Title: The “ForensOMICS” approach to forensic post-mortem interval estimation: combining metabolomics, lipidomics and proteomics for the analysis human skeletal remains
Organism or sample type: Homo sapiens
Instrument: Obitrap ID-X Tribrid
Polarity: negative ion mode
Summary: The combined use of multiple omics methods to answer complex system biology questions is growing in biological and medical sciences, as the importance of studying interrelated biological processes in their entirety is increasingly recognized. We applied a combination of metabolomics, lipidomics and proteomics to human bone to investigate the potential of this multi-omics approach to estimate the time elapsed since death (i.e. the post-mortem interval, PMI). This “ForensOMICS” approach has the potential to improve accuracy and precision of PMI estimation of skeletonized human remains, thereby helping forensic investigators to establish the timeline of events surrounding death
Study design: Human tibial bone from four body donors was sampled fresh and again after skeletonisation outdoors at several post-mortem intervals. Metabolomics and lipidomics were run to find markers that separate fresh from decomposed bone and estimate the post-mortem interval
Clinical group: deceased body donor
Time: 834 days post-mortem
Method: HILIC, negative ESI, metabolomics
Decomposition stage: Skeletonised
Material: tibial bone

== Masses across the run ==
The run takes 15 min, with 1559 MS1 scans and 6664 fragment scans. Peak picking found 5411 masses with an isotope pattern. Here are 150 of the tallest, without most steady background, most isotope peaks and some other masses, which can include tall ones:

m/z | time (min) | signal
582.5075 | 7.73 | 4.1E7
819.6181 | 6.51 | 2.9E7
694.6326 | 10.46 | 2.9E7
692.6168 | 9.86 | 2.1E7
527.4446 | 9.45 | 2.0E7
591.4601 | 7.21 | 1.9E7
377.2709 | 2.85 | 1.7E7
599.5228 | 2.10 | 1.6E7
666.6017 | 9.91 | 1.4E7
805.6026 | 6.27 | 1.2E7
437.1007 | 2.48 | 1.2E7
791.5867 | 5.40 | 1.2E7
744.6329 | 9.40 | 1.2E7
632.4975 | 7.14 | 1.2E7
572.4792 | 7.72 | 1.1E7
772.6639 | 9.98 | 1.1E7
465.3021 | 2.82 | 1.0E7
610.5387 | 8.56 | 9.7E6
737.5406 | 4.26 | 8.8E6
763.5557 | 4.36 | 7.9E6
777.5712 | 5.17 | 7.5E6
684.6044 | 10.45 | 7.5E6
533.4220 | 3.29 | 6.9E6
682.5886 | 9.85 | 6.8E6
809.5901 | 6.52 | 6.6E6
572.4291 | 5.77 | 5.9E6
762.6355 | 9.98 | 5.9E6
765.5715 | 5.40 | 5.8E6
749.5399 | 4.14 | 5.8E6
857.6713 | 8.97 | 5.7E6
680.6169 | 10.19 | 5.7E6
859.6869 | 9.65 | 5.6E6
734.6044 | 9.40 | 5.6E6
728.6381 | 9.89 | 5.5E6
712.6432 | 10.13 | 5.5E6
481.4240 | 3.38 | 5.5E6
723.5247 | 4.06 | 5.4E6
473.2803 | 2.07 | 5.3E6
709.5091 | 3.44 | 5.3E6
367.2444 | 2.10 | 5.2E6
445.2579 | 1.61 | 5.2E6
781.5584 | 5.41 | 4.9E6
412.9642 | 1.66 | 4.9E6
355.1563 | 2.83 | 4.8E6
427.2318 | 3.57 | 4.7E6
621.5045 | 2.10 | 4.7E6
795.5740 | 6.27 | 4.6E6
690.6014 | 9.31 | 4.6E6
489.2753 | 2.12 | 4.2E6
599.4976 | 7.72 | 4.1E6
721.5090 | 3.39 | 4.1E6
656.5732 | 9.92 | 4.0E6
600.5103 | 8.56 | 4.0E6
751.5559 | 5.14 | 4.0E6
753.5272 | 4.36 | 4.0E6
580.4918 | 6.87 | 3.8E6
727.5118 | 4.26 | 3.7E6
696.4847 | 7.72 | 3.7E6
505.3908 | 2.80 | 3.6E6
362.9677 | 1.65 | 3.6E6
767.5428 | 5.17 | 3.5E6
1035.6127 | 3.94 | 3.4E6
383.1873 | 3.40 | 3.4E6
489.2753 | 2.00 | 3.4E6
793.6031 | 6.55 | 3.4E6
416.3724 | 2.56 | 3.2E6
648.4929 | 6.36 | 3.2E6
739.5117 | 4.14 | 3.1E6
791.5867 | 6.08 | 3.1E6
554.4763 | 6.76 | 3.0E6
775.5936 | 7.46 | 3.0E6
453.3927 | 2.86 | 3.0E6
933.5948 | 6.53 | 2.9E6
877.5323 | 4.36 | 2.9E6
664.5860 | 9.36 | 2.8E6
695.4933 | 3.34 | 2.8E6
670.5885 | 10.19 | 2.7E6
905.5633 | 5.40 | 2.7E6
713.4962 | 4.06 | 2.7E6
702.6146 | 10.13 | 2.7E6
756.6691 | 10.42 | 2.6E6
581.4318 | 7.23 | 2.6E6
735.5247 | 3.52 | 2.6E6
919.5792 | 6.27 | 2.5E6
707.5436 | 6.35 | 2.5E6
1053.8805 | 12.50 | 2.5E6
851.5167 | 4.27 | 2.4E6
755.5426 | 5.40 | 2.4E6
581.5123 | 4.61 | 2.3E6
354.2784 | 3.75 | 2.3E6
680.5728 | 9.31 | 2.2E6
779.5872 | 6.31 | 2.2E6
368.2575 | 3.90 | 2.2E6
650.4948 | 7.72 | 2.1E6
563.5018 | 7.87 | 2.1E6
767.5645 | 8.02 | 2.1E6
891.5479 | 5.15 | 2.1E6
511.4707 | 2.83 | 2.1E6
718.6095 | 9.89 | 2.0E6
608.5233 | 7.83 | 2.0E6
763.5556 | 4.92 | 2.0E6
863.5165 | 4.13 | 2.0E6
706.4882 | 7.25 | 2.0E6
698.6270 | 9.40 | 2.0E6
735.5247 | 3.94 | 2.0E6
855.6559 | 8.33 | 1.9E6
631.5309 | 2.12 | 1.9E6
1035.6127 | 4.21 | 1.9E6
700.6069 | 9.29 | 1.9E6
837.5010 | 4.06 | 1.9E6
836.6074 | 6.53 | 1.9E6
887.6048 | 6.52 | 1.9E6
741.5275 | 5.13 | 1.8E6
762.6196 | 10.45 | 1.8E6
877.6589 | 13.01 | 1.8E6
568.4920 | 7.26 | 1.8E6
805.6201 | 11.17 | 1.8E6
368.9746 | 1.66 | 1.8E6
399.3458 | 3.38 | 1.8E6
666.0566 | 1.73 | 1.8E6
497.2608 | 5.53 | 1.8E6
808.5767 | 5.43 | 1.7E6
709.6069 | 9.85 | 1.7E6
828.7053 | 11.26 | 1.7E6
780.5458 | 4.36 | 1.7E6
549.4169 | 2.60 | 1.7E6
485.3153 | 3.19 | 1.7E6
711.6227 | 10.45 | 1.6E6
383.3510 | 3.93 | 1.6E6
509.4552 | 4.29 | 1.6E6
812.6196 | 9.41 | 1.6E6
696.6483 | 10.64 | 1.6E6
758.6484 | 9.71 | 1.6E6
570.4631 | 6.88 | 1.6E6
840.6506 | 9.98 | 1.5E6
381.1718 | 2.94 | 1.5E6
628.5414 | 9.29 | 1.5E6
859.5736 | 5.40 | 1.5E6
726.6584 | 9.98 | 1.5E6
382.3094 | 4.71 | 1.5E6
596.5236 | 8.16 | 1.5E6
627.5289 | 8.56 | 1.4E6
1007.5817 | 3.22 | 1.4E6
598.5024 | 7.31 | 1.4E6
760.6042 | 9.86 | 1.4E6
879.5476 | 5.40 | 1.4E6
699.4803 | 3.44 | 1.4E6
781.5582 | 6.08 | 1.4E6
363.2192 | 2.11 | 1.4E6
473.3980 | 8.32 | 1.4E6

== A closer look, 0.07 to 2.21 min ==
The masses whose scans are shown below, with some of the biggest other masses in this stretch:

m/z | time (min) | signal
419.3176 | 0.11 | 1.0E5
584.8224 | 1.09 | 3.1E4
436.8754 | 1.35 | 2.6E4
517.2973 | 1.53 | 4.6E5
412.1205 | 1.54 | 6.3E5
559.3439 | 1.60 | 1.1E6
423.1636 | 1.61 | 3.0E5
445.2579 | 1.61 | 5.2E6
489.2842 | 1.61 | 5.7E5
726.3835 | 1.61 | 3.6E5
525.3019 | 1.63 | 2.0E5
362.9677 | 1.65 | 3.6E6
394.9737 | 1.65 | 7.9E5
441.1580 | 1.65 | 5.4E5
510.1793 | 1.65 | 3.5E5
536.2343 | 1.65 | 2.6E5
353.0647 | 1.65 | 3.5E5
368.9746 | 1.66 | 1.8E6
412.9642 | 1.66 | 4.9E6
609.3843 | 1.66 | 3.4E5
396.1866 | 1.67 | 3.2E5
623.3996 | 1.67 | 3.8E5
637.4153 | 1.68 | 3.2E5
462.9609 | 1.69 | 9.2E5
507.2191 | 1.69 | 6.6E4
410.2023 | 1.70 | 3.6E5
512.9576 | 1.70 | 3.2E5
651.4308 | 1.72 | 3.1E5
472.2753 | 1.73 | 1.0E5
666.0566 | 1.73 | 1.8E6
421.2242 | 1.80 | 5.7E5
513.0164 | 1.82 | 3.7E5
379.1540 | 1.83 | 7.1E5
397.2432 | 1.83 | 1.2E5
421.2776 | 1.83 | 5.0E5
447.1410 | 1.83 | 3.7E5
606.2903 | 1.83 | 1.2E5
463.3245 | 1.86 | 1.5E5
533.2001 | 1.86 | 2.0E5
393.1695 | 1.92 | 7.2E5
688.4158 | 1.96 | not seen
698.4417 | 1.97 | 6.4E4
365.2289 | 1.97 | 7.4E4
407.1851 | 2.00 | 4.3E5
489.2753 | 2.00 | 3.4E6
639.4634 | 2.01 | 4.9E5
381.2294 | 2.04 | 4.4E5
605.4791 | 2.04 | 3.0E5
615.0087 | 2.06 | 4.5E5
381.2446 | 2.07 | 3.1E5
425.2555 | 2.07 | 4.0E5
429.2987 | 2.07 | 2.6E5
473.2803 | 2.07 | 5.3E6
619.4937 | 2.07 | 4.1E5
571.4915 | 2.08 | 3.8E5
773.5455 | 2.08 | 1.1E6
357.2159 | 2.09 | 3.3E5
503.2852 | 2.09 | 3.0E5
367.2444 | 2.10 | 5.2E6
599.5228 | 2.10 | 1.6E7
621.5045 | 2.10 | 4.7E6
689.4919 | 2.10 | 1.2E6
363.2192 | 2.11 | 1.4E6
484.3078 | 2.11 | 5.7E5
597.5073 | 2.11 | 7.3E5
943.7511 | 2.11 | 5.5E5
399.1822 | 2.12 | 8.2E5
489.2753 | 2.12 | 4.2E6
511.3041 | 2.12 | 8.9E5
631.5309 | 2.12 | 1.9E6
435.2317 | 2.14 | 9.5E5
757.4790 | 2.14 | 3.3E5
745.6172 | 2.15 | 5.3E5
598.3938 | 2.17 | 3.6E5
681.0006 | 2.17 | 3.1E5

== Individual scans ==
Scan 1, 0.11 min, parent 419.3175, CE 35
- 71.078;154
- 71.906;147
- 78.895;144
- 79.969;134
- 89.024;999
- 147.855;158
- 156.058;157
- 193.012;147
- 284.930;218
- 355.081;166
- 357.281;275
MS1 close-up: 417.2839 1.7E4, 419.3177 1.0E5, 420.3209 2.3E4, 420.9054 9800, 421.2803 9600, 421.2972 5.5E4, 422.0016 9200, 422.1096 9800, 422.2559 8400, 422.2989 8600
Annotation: Ranked ion formulas (unconfirmed): C26H43O4- 0.21.

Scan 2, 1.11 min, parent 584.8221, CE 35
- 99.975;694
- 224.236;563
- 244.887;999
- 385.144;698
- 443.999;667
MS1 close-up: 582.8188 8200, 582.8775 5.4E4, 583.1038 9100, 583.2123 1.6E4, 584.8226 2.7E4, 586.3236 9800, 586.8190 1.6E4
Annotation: Reads as inorganic or metal-containing ion. A better scan would help confirm this.

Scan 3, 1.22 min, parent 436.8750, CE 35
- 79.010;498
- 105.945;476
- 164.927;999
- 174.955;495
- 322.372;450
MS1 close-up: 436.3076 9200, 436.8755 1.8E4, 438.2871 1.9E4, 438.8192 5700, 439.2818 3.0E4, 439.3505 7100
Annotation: Reads as inorganic or metal-containing ion.

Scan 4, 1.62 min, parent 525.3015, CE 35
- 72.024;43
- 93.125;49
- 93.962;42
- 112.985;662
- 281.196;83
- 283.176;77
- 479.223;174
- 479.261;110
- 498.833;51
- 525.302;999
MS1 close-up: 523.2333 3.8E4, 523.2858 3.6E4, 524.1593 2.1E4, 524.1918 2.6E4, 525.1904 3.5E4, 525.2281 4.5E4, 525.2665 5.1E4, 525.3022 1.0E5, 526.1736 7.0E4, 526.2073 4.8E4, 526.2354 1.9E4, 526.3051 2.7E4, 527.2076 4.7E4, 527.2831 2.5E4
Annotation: [M+Na-2H]- of C26H48O9; a weak lead is Rha-C10-C10, CCCCCCCC(CC(=O)O)OC(=O)CC(CCCCCCC)OC1OC(C)C(O)C(O)C1O or something close to it. This ion alone may not settle the call. The spectrum may be mixed.

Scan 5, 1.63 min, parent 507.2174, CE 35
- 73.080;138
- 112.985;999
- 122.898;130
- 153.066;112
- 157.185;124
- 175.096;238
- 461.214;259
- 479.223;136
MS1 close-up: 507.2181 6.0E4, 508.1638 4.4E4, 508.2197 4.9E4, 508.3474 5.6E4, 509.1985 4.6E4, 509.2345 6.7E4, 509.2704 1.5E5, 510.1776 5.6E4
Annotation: Losses from the precursor: CO to 479.223, CH2O2 to 461.214.

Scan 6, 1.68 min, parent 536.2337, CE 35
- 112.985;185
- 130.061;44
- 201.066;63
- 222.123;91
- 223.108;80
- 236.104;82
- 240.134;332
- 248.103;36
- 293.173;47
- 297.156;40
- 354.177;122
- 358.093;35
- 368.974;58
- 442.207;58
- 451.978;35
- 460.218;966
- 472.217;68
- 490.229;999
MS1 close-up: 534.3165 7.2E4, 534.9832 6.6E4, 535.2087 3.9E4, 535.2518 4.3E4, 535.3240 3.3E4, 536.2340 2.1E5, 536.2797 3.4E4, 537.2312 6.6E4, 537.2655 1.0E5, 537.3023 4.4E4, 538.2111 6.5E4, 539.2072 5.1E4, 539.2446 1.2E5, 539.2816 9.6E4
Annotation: Ion formula C24H34N5O9-; adduct and structure open.

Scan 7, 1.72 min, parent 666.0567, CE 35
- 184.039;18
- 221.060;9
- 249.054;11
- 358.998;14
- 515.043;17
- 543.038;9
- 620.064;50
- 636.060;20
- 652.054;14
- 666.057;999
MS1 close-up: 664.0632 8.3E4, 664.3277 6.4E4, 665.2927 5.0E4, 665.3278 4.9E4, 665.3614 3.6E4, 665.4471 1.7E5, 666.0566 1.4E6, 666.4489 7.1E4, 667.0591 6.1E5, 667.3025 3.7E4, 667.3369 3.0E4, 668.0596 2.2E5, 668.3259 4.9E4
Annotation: Ranked ion formulas (unconfirmed): C19H25NO23P- 0.08.

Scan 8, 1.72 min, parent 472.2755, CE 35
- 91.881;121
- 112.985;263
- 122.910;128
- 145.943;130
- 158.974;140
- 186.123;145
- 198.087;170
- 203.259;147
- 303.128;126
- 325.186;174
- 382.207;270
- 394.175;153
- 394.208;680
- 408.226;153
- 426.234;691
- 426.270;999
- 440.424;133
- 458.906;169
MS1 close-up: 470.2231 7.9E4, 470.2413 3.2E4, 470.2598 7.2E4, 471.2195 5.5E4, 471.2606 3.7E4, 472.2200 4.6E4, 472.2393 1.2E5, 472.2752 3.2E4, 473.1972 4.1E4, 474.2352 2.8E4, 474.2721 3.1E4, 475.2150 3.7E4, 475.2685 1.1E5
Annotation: Losses from the precursor: CH2O2 to 426.270, C2H6O to 426.234. Ion formula C21H38N5O7-; adduct and structure open. A better scan would help confirm this. The spectrum may be mixed.

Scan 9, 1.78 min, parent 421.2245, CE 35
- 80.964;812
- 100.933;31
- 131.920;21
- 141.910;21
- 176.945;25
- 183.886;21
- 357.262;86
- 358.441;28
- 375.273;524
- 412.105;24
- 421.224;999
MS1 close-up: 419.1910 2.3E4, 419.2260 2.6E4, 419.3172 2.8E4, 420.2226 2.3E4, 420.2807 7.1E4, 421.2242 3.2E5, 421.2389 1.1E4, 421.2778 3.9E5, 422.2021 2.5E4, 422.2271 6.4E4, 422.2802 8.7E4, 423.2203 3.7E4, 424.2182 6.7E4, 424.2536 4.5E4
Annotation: [M-H]- of C20H38O7S; probably Docusate, CCCCC(CC)COC(=O)CC(C(=O)OCC(CC)CCCC)S(=O)(=O)O or a near isomer. A better scan would help confirm this. The spectrum may be mixed.
Ranked candidates for C20H38O7S [M-H]-: Docusate, CCCCC(CC)COC(=O)CC(C(=O)OCC(CC)CCCC)S(=O)(=O)O (0.46) | 1,4-dioctoxy-1,4-dioxobutane-2-sulfonic acid, CCCCCCCCOC(=O)CC(C(=O)OCCCCCCCC)S(=O)(=O)O (0.09) | CC(COC(=O)CC(C(=O)OCC(C)CC(C)(C)C)S(=O)(=O)O)CC(C)(C)C (0.06) | 1,4-di(octan-3-yloxy)-1,4-dioxobutane-2-sulfonic acid, CCCCCC(CC)OC(=O)CC(C(=O)OC(CC)CCCCC)S(=O)(=O)O (0.04) | 2,3-bis(2-ethylhexyl)-2-sulfobutanedioic acid, CCCCC(CC)CC(C(=O)O)C(CC(CC)CCCC)(C(=O)O)S(=O)(=O)O (0.03) | not listed (0.32)

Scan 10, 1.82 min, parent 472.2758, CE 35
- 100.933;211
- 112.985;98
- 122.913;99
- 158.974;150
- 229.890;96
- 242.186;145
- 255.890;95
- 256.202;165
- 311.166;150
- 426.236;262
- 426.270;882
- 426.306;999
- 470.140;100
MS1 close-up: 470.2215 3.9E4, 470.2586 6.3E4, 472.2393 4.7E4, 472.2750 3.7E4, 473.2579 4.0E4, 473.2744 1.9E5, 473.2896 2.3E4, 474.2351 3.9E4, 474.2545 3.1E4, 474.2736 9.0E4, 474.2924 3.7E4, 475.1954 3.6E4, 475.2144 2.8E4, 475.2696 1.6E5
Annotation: Losses from the precursor: CH2O2 to 426.270. Best ion formula, uncertain: C21H38N5O7-. A better scan would help confirm this. The spectrum may be mixed.

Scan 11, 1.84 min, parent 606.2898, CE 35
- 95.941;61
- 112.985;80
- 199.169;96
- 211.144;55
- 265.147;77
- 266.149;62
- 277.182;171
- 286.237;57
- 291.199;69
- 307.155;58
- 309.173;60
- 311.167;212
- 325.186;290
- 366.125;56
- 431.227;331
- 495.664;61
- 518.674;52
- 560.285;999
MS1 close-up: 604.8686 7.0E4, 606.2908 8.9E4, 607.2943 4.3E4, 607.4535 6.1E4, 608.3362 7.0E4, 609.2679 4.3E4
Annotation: Losses from the precursor: CH2O2 to 560.285.

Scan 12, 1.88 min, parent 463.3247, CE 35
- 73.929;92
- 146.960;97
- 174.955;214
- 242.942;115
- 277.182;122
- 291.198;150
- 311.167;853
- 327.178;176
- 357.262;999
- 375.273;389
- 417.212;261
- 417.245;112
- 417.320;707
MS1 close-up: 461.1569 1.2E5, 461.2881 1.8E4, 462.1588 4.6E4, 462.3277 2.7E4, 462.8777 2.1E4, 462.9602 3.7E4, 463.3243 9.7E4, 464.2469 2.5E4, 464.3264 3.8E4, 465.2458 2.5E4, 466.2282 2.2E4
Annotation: Losses from the precursor: CH2O2 to 417.320. Ranked ion formulas (unconfirmed): C28H47O3S- 0.25.

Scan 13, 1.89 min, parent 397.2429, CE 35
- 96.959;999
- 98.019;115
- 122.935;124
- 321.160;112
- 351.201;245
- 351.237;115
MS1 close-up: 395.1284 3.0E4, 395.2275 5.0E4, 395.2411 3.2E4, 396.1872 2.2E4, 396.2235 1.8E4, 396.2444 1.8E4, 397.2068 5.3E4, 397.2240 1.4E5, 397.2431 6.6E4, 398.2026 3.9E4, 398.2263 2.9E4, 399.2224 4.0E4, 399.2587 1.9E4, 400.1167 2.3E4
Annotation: Ranked ion formulas (unconfirmed): C22H37O4S- 0.31. The spectrum may be mixed.

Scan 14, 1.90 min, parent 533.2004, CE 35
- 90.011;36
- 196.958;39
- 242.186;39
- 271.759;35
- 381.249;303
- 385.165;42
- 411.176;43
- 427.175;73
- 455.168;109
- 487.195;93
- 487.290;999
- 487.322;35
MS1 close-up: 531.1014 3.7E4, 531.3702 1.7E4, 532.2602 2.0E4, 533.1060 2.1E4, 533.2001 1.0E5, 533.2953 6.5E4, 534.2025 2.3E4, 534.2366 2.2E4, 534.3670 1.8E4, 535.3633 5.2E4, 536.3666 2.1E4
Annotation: Best ion formula, uncertain: C27H33O11-. A better scan would help confirm this. Some main peaks are unassigned, so the spectrum may be mixed.

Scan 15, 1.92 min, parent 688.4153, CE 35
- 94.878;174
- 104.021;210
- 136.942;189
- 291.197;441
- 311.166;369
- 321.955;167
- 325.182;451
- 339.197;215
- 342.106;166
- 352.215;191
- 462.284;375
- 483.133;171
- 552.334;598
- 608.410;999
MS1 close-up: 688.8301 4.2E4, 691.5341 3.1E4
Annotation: Likely formula C32H59N7O7 ([M+Cl]-, ion C32H59ClN7O7-). A better scan would help confirm this.

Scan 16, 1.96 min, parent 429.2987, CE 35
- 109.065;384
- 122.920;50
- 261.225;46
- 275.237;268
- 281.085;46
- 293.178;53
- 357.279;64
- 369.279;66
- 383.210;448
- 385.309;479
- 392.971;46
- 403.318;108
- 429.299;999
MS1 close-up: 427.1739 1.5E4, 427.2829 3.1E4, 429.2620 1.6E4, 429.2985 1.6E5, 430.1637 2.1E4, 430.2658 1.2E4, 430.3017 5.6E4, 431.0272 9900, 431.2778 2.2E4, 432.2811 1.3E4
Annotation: Losses from the precursor: CO2 to 385.309, C2H4O2 to 369.279. Assigned product ions: 385.309 C26H41O2-, 109.065 C7H9O-. Best ion formula, uncertain: C27H41O4-.

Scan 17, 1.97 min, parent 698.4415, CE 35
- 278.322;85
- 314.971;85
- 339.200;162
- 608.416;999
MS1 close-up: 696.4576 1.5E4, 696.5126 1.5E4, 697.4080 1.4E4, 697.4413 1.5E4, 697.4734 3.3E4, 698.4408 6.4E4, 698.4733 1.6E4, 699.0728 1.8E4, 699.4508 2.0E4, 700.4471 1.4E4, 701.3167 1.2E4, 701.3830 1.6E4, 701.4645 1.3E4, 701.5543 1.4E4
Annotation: Likely formula C32H59N7O7 ([M+HCOO]-, ion C33H60N7O9-). A better scan would help confirm this.

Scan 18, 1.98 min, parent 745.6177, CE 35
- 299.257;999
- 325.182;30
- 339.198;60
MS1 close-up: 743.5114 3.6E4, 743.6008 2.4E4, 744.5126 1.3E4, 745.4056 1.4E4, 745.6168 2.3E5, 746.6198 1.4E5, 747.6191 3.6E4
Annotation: Ranked ion formulas (unconfirmed): C42H86N2O6P- 0.31.

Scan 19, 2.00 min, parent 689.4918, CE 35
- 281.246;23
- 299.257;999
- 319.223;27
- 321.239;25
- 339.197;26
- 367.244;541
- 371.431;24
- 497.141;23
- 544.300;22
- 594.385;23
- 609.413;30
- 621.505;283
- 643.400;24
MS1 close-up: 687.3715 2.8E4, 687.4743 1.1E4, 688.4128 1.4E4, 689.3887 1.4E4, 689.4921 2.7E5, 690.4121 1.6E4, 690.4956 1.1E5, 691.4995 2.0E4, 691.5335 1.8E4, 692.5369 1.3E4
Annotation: Ranked ion formulas (unconfirmed): C48H65O3- 0.13.

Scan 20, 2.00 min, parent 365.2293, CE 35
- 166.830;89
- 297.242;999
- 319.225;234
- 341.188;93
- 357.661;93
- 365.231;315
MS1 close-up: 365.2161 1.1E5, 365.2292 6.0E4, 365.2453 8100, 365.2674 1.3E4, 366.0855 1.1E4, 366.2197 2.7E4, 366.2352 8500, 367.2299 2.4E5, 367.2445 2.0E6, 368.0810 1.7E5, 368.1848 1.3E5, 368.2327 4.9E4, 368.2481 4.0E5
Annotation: Ranked ion formulas (unconfirmed): C21H33O5- 0.39. The spectrum may be mixed.

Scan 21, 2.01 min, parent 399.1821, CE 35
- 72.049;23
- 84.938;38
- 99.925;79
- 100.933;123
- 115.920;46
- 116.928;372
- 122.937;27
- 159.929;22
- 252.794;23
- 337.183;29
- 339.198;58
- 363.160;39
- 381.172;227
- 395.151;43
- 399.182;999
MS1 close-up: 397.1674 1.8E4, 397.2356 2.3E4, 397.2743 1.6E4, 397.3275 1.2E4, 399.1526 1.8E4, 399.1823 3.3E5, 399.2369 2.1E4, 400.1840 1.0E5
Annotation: Losses from the precursor: H2O to 381.172, 2 H2O to 363.160.

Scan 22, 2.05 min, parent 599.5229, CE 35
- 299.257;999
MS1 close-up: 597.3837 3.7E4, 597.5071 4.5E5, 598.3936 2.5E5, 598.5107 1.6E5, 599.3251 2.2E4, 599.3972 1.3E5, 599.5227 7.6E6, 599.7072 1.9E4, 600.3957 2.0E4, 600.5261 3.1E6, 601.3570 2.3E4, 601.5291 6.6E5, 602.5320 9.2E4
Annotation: Ion formula C36H71O6-; adduct and structure open. A better scan would help confirm this.

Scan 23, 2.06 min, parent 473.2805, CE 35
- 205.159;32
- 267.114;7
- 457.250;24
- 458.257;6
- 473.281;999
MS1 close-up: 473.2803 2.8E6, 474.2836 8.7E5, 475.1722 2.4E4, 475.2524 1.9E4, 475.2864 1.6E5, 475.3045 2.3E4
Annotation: Fragments: 457.250 C27H38O4P-, 267.114 C14H20O3P-, 205.159 C14H21O-. Ion formula C28H42O4P-; adduct and structure open.

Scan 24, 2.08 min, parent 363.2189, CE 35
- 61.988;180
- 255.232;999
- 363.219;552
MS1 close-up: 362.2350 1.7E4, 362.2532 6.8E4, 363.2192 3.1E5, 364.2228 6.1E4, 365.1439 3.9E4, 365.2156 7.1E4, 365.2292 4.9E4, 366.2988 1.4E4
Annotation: Best ion formula, uncertain: C18H35O5S-.

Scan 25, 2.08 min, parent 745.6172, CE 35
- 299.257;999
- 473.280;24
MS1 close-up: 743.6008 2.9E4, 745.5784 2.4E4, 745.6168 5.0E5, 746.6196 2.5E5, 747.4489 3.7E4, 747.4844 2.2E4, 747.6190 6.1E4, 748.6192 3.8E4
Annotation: Ranked ion formulas (unconfirmed): C43H85O9- 0.52; C50H81O4- 0.22; C42H86N2O6P- 0.10.

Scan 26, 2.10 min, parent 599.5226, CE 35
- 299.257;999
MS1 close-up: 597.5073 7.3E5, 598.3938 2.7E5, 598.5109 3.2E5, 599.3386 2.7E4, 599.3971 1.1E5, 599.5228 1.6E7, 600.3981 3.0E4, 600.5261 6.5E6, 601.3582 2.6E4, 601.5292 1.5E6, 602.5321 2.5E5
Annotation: Ion formula C36H71O6-; adduct and structure open.

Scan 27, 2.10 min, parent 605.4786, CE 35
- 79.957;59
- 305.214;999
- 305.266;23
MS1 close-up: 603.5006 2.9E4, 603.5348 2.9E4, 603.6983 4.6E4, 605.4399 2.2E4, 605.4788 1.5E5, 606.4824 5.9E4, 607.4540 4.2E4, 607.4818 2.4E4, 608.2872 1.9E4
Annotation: Ranked ion formulas (unconfirmed): C37H65O6- 0.70.

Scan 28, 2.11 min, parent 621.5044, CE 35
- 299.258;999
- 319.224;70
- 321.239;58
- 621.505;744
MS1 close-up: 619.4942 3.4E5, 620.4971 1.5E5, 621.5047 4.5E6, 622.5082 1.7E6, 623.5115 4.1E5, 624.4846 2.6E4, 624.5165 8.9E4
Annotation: Ion formula C36H70NaO6-; adduct and structure open. This ion alone may not settle the call.

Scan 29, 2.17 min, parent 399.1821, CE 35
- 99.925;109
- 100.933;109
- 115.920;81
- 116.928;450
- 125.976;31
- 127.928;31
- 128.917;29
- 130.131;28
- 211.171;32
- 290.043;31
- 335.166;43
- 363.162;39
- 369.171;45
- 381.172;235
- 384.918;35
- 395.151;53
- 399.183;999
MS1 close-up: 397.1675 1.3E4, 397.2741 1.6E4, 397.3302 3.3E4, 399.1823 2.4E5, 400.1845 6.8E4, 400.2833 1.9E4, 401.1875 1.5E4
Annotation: Losses from the precursor: H2O to 381.172, CH2O to 369.171.

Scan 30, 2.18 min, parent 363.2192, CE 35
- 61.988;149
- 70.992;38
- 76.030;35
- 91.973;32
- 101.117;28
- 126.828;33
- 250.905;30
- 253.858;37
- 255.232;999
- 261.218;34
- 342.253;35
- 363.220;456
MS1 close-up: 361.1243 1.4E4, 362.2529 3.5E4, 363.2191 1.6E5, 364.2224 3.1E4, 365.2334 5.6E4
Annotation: Best ion formula, uncertain: C18H35O5S-.

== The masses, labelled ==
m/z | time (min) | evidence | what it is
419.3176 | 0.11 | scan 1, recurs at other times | no label (perhaps background, or a peak's tail)
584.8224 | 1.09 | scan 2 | probably an inorganic or metal-containing ion
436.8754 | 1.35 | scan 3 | probably an inorganic or metal-containing ion
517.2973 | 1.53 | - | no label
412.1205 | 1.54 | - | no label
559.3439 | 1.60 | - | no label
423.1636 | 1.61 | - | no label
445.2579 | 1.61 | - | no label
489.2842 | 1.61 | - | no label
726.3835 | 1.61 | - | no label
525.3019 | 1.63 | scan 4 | tentatively Rha-C10-C10 or an isomer, C26H48O9 [M+Na-2H]- (the spectrum may be mixed)
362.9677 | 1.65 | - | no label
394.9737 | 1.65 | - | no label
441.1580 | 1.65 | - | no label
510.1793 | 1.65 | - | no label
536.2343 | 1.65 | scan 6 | C24H34N5O9-
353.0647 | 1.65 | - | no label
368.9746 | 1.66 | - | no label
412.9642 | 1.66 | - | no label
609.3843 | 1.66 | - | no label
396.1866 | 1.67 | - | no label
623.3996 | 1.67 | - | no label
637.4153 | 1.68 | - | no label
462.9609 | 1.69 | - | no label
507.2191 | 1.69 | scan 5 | no label
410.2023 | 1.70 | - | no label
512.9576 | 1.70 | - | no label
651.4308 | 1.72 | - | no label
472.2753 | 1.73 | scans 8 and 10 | probably C21H38N5O7- (the spectrum may be mixed)
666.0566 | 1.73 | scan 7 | no label
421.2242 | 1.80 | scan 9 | likely Docusate or an isomer, C20H38O7S [M-H]- (the spectrum may be mixed), usually a lab contaminant
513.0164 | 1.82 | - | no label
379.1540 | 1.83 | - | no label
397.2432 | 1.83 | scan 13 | no label
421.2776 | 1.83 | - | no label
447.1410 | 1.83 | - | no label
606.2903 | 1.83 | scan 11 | no label
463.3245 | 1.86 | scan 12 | no label
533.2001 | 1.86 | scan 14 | tentatively C27H33O11- (the spectrum may be mixed)
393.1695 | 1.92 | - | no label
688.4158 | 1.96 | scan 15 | probably C32H59N7O7 [M+Cl]- (not in the survey scan, so doubtful)
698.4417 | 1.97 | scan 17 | probably C32H59N7O7 [M+HCOO]-
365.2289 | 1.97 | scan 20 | no label
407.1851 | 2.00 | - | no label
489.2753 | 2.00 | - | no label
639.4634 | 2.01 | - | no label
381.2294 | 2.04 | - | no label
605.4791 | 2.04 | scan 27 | no label
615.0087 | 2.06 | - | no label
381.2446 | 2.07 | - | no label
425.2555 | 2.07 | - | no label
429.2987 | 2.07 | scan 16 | tentatively C27H41O4-
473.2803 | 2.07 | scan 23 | C28H42O4P-
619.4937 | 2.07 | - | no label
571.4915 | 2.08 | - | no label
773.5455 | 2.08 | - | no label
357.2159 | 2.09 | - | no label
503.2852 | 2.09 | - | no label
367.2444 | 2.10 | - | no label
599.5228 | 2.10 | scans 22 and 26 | probably C36H71O6-
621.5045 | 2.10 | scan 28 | probably C36H70NaO6-
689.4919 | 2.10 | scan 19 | no label
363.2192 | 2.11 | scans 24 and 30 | tentatively C18H35O5S-
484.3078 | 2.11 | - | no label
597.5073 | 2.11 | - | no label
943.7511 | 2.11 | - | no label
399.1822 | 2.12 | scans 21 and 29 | no label
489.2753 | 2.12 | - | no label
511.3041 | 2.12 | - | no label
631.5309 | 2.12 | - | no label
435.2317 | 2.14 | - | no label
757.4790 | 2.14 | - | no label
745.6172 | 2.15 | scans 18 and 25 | no label
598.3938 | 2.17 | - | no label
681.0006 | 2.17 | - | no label